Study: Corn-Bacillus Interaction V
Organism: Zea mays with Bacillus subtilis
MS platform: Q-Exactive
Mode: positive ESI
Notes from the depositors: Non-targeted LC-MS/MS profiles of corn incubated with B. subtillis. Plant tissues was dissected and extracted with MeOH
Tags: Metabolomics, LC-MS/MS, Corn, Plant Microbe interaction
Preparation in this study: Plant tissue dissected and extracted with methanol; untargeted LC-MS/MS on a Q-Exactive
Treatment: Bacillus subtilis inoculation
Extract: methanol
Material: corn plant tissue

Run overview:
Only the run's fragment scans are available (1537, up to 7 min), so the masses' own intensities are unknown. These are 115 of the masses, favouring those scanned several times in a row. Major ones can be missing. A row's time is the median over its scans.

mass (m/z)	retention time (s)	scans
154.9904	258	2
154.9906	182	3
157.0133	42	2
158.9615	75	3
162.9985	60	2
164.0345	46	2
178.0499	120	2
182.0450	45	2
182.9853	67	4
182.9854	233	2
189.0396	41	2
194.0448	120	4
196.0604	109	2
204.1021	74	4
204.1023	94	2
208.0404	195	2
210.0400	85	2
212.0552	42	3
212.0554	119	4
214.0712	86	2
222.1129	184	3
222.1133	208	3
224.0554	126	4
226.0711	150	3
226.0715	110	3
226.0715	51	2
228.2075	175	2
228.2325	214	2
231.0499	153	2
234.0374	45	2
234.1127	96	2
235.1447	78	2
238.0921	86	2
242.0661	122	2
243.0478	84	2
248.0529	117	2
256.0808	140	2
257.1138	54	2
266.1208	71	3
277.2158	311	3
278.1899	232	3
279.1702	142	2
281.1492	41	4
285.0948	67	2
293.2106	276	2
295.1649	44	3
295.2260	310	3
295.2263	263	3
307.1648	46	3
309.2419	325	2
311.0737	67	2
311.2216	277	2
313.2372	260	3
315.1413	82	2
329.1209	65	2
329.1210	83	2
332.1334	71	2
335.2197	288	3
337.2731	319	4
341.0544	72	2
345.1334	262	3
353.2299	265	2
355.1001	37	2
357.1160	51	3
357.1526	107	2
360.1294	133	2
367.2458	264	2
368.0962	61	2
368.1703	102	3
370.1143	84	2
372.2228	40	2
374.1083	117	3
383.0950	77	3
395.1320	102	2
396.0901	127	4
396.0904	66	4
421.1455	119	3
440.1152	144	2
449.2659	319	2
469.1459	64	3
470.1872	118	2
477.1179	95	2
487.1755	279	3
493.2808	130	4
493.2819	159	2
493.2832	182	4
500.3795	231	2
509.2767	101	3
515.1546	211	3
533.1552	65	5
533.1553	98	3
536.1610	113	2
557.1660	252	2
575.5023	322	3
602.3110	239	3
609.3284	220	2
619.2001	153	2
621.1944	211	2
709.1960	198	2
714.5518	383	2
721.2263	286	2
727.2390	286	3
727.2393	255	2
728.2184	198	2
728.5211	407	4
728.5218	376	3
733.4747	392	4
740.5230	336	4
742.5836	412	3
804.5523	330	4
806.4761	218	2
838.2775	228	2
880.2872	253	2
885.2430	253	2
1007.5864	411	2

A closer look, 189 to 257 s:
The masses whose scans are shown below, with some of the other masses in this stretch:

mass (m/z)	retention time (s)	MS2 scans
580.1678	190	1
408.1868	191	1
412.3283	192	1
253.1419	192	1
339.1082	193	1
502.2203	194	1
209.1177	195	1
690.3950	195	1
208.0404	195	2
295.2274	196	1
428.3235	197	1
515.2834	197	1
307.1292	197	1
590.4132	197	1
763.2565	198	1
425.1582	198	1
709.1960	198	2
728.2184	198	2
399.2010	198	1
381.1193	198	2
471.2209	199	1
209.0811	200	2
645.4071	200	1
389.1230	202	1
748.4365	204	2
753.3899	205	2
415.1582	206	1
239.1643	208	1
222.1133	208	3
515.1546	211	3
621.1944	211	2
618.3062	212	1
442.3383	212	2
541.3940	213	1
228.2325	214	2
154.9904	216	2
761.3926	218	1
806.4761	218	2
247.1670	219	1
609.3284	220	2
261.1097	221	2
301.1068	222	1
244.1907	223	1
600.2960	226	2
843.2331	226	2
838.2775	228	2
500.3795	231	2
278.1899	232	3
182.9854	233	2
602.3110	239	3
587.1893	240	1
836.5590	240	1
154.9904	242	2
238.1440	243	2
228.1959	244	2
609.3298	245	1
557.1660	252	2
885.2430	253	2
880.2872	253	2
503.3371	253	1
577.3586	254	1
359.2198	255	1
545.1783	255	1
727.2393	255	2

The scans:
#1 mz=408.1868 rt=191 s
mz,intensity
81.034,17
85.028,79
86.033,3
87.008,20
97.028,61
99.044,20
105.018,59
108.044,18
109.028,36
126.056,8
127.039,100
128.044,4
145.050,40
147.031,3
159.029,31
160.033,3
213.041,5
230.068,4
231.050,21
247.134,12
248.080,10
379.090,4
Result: Ion C17H30NO10+, likely [M+NH4]+ of C17H26O10; structure open.
Peaks: 81.034 C5H5O+; 85.028 C4H5O2+; 87.008 C3H3O3+; 97.028 C5H5O2+; 99.044 C5H7O2+; 105.018 C3H5O4+; 109.028 C6H5O2+; 127.039 C6H7O3+; 145.050 C6H9O4+; 159.029 C6H7O5+; 231.050 C9H11O7+ (loss of C8H19NO3); 247.134 C15H19O3+

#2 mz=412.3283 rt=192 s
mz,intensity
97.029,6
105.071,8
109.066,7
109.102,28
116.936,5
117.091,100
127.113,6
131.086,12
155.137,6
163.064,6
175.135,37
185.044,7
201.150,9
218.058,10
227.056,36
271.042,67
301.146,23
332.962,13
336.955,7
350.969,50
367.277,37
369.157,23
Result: Composition C20H46NO7+; not identified further. A better scan would help confirm this. Some main peaks are unassigned, so the spectrum may be mixed.

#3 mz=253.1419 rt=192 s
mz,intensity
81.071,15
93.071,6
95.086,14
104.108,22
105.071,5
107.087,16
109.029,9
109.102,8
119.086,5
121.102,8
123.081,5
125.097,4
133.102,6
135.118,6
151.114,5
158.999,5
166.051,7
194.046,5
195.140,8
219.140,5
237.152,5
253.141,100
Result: Low-mass fragments fit 125.097 C8H13O+, 109.102 C8H13+, 95.086 C7H11+, 81.071 C6H9+.

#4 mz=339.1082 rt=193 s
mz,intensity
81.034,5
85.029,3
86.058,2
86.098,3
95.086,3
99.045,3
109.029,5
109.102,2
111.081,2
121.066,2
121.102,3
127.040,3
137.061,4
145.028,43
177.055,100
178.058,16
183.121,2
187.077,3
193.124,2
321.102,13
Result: [M+H-H2O]+ of C16H20O9; a weak lead is HY-N2723, COc1cc(C=CC(=O)OCC2OC(O)C(O)C(O)C2O)ccc1O or something close to it. Class: Cinnamic acids and derivatives.
Ranked candidates for C16H20O9 [M+H-H2O]+: HY-N2723, COc1cc(C=CC(=O)OCC2OC(O)C(O)C(O)C2O)ccc1O 0.19; Feruloyl Hexoside, COc1cc(C=CC(=O)OC2OC(CO)C(O)C(O)C2O)ccc1O 0.14; not listed 0.67
Peaks: 81.034 C5H5O+; 109.029 C6H5O2+; 145.028 C9H5O2+ (loss of C7H14O6); 177.055 C10H9O3+ (loss of C6H10O5)

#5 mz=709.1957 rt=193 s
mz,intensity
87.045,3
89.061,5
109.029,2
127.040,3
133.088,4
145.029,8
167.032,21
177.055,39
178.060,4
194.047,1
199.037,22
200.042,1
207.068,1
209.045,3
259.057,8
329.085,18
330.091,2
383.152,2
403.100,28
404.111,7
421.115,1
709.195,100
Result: [M+Na]+ of C30H38O18; a weak lead is COc1cc(C=CC(=O)OC2C(O)C(CO)OC2(COC(C)=O)OC2OC(COC(C)=O)C(O)C(OC(C)=O)C2OC(C)=O)ccc1O or something close to it. Class: Carboxylic acids and derivatives.
Peaks: 87.045 C4H7O2+; 89.061 C4H9O2+; 109.029 C6H5O2+; 145.029 C9H5O2+; 167.032 C6H8NaO4+; 177.055 C10H9O3+; 199.037 C10H8NaO3+; 209.045 C10H9O5+; 259.057 C12H12NaO5+; 329.085 C12H18NaO9+; 383.152 C13H28NaO11+; 404.111 C20H20O9+•; 709.195 precursor

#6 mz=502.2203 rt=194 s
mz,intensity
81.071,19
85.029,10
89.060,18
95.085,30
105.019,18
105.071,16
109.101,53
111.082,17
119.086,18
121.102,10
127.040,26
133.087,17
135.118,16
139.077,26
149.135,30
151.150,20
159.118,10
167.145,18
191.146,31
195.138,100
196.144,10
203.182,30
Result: Tentative composition C28H33NNaO6+.
Peaks: 81.071 C6H9+; 85.029 C4H5O2+; 95.085 C7H11+; 105.019 C3H5O4+; 105.071 C8H9+; 109.101 C8H13+; 119.086 C9H11+; 195.138 C12H19O2+

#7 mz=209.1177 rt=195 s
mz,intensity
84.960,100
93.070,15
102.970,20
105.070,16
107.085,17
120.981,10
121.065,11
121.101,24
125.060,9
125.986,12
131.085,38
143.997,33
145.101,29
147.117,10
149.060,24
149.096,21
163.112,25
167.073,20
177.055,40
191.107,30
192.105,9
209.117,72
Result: Composition C12H17O3+; not identified further.
Peaks: 93.070 C7H9+ (loss of C5H8O3); 105.070 C8H9+ (loss of C4H8O3); 107.085 C8H11+ (loss of C4H6O3); 121.065 C8H9O+ (loss of C4H8O2); 121.101 C9H13+ (loss of C3H4O3); 125.060 C7H9O2+ (loss of C5H8O); 131.085 C10H11+ (loss of C2H6O3); 145.101 C11H13+ (loss of CH2O2 + H2O); 147.117 C11H15+ (loss of CH2O3); 149.060 C9H9O2+ (loss of C3H8O); 149.096 C10H13O+ (loss of C2H4O2); 163.112 C11H15O+ (loss of CH2O2); 191.107 C12H15O2+ (loss of H2O); 209.117 precursor

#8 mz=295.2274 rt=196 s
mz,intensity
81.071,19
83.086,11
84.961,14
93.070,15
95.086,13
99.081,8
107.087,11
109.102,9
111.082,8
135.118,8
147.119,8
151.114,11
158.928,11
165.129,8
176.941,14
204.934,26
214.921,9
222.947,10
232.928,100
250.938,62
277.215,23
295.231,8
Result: Tentative composition C18H31O3+. Some main peaks are unassigned, so the spectrum may be mixed.

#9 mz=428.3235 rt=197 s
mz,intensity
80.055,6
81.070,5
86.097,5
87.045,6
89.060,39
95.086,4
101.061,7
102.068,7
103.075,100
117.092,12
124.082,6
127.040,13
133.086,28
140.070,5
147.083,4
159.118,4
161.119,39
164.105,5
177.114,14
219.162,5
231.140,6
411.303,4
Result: Tentative composition C20H46NO8+. This spectrum alone may not be enough to confirm it.
Peaks: 81.070 C6H9+; 87.045 C4H7O2+; 89.060 C4H9O2+; 95.086 C7H11+; 101.061 C5H9O2+; 103.075 C5H11O2+; 117.092 C6H13O2+; 133.086 C6H13O3+; 161.119 C11H15N+•; 177.114 C11H15NO+•

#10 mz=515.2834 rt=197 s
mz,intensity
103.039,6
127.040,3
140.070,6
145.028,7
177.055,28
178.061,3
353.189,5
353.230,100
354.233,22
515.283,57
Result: Tentative composition C24H44NaO10+. A better scan would help confirm this.
Peaks: 103.039 C4H7O3+; 145.028 C9H5O2+; 177.055 C10H9O3+; 353.230 C18H34NaO5+ (loss of C6H10O5); 515.283 precursor

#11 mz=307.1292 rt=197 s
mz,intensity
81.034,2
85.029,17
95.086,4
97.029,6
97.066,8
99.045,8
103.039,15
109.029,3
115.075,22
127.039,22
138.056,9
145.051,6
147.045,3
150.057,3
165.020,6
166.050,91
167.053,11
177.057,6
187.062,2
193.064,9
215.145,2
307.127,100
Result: Tentative composition C15H19N2O5+.
Peaks: 85.029 C4H5O2+; 97.029 C5H5O2+; 97.066 C6H9O+; 103.039 C4H7O3+; 115.075 C6H11O2+ (loss of C9H8N2O3); 127.039 C6H7O3+ (loss of C9H12N2O2); 166.050 C8H8NO3+ (loss of C7H11NO2); 307.127 precursor

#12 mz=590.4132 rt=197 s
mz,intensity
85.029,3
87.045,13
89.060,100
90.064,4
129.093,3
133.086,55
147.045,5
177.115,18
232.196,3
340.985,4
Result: Ion C27H60NO12+, likely [M+NH4]+ of C27H56O12; structure open. Class: Organooxygen compounds.
Ranked candidates for C27H56O12 [M+NH4]+: CC(CO)OCC(C)OCC(C)OCC(C)OCC(C)OCCOCCOCCOCCOCCOCCO (in silico) 0.13; CCC(C)COCCOCCOCCOCCOCCOCCOCCOCCOCCOCCOCCO 0.07; CCCCCOCCOCCOCCOCCOCCOCCOCCOCCOCCOCCOCCO 0.03; not listed 0.77
Peaks: 87.045 C4H7O2+; 89.060 C4H9O2+; 133.086 C6H13O3+; 147.045 C9H7O2+; 177.115 C11H15NO+•

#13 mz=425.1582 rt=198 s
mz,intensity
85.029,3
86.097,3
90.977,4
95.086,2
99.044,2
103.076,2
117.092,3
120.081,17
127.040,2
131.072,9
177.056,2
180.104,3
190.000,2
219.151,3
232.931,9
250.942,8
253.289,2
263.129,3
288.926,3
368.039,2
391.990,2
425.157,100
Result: Low-mass fragments fit 120.081 C8H10N+, 117.092 C6H13O2+, 99.044 C5H7O2+, 95.086 C7H11+, 86.097 C5H12N+, 85.029 C4H5O2+. Often a marker: 120.081 (phenylalanine immonium), 86.097 (leucine or isoleucine immonium); isomers are possible.

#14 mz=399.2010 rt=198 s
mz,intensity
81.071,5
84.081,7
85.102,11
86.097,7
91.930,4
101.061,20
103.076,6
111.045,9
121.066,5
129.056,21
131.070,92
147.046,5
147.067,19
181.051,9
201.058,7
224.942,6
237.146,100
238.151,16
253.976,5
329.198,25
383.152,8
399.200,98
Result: Tentative composition C18H32NaO8+.
Peaks: 81.071 C6H9+; 85.102 C6H13+; 103.076 C5H11O2+; 111.045 C6H7O2+; 131.070 C6H11O3+; 237.146 C12H22NaO3+ (loss of C6H10O5); 399.200 precursor

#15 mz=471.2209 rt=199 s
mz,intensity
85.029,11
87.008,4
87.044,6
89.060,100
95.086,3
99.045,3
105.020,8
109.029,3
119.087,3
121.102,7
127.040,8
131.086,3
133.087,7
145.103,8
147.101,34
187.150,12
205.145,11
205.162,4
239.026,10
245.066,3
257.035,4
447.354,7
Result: Tentative composition C23H35O10+. This ion alone may not settle the call.
Peaks: 85.029 C4H5O2+; 87.044 C4H7O2+; 89.060 C4H9O2+; 121.102 C9H13+; 147.101 C7H15O3+

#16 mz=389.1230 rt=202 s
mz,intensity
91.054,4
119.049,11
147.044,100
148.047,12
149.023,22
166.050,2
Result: Tentative composition C20H21O8+.
Peaks: 119.049 C8H7O+; 147.044 C9H7O2+; 149.023 C8H5O3+

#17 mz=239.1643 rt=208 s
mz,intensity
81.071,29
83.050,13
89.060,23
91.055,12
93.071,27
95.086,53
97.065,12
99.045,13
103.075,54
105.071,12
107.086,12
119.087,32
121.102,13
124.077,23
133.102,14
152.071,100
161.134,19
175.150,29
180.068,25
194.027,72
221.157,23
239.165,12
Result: Composition C14H23O3+; not identified further.

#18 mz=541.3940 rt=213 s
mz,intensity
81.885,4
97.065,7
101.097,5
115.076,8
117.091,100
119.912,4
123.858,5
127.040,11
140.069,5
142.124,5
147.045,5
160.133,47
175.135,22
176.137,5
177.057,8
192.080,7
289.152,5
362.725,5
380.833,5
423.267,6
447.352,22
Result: Likely PPG (9), CC(O)COC(C)COC(C)COC(C)COC(C)COC(C)COC(C)COC(C)COC(C)CO (C27H56O10, [M+H]+).

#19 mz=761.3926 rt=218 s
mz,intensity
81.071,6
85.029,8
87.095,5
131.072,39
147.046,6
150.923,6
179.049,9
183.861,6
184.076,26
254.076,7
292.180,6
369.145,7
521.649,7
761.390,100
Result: Low-mass fragments fit 85.029 C4H5O2+, 81.071 C6H9+.

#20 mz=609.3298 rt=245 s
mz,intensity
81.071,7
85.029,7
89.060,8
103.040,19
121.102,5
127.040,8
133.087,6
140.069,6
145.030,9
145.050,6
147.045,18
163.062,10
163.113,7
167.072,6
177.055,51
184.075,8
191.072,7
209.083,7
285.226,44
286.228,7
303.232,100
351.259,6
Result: Mass differences fit C12H20O10 to 285.226. Low-mass fragments fit 121.102 C9H13+, 103.040 C4H7O3+, 89.060 C4H9O2+, 85.029 C4H5O2+, 81.071 C6H9+.

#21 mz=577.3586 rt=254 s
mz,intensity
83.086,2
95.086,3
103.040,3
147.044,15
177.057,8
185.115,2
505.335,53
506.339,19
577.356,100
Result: Tentative composition C27H54NaO11+. A better scan would help confirm this.
Ranked candidates for C27H54O11 [M+Na]+: CCCCCCCCOCCOCCOCCOCCOCCOCCOCCOCCOCCC(=O)O 0.32; not listed 0.68
Peaks: 95.086 C7H11+; 147.044 C9H7O2+; 185.115 C8H18NaO3+; 577.356 precursor

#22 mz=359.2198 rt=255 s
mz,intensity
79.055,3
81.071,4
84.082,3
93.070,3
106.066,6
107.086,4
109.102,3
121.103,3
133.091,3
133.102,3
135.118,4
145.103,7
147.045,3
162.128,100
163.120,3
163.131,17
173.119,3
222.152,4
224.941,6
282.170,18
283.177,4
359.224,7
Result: Tentative composition C20H32NaO4+. This ion alone may not settle the call. Some main peaks are unassigned, so the spectrum may be mixed.

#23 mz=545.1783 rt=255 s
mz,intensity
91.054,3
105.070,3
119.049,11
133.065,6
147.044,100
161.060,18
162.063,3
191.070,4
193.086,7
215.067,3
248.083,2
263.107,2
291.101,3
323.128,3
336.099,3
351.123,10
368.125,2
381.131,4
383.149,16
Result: Ion C29H30NaO9+, likely [M+Na]+ of C29H30O9; structure open. A better scan would help confirm this.
Peaks: 119.049 C8H7O+; 133.065 C9H9O+; 147.044 C9H7O2+; 161.060 C10H9O2+; 191.070 C11H11O3+; 193.086 C11H13O3+; 351.123 C21H19O5+ (loss of C8H11NaO4); 381.131 C20H22NaO6+ (loss of C9H8O3); 383.149 C22H23O6+ (loss of C7H7NaO3)

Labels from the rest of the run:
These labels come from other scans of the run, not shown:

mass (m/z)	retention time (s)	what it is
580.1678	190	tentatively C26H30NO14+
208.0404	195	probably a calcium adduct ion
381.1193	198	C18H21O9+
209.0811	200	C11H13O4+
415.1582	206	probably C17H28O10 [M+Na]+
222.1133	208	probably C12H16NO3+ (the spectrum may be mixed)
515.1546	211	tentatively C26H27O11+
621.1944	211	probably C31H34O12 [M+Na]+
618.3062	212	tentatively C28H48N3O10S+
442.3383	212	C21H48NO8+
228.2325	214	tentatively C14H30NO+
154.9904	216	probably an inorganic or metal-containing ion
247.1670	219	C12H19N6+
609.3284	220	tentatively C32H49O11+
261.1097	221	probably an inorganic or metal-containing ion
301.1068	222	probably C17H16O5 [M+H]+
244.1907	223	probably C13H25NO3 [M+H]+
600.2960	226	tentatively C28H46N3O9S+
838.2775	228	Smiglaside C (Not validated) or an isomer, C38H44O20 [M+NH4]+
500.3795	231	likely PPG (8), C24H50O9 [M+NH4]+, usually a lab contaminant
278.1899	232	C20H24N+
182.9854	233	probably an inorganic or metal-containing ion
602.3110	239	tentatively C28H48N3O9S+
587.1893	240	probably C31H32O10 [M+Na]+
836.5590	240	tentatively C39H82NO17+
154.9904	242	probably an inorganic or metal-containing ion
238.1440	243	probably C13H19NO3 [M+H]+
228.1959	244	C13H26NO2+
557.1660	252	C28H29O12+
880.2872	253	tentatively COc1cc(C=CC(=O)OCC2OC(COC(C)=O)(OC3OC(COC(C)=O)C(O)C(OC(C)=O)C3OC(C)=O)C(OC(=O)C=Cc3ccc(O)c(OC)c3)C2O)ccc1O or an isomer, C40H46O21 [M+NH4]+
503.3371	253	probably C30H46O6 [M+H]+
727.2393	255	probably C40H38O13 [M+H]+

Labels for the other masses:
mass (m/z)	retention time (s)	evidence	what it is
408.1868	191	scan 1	probably C17H26O10 [M+NH4]+
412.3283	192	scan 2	probably C20H46NO7+ (the spectrum may be mixed)
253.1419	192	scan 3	unknown
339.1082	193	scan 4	tentatively HY-N2723 or an isomer, C16H20O9 [M+H-H2O]+
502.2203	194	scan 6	tentatively C28H33NNaO6+
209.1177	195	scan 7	C12H17O3+
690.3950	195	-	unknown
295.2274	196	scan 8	tentatively C18H31O3+ (the spectrum may be mixed)
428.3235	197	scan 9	tentatively C20H46NO8+
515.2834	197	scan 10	tentatively C24H44NaO10+
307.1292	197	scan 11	tentatively C15H19N2O5+
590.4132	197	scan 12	probably C27H56O12 [M+NH4]+, in a PEG-type series, so probably a contaminant
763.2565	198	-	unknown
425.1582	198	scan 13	unknown
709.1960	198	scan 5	tentatively COc1cc(C=CC(=O)OC2C(O)C(CO)OC2(COC(C)=O)OC2OC(COC(C)=O)C(O)C(OC(C)=O)C2OC(C)=O)ccc1O or an isomer, C30H38O18 [M+Na]+
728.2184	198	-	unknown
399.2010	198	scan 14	tentatively C18H32NaO8+
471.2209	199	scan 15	tentatively C23H35O10+
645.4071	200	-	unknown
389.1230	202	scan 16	tentatively C20H21O8+
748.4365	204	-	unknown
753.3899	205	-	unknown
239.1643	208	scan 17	probably C14H23O3+
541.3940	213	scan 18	likely PPG (9), C27H56O10 [M+H]+, usually a lab contaminant
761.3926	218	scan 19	unknown
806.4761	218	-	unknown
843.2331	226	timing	probably [M+Na]+ of the molecule that gives 838.2775 (Smiglaside C (Not validated) or an isomer)
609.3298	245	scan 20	unknown
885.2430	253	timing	probably [M+Na]+ of the molecule that gives 880.2872 (C40H46O21)
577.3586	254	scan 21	tentatively C27H54NaO11+
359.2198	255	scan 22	tentatively C20H32NaO4+ (the spectrum may be mixed)
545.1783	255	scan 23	probably C29H30O9 [M+Na]+

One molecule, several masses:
- At 228 s, 2 masses probably come from one molecule, Smiglaside C (Not validated) or an isomer (C38H44O20): 838.2775 [M+NH4]+ and 843.2331 [M+Na]+.
- At 253 s, 2 masses probably come from one molecule, tentatively COc1cc(C=CC(=O)OCC2OC(COC(C)=O)(OC3OC(COC(C)=O)C(O)C(OC(C)=O)C3OC(C)=O)C(OC(=O)C=Cc3ccc(O)c(OC)c3)C2O)ccc1O or an isomer (C40H46O21): 880.2872 [M+NH4]+ and 885.2430 [M+Na]+.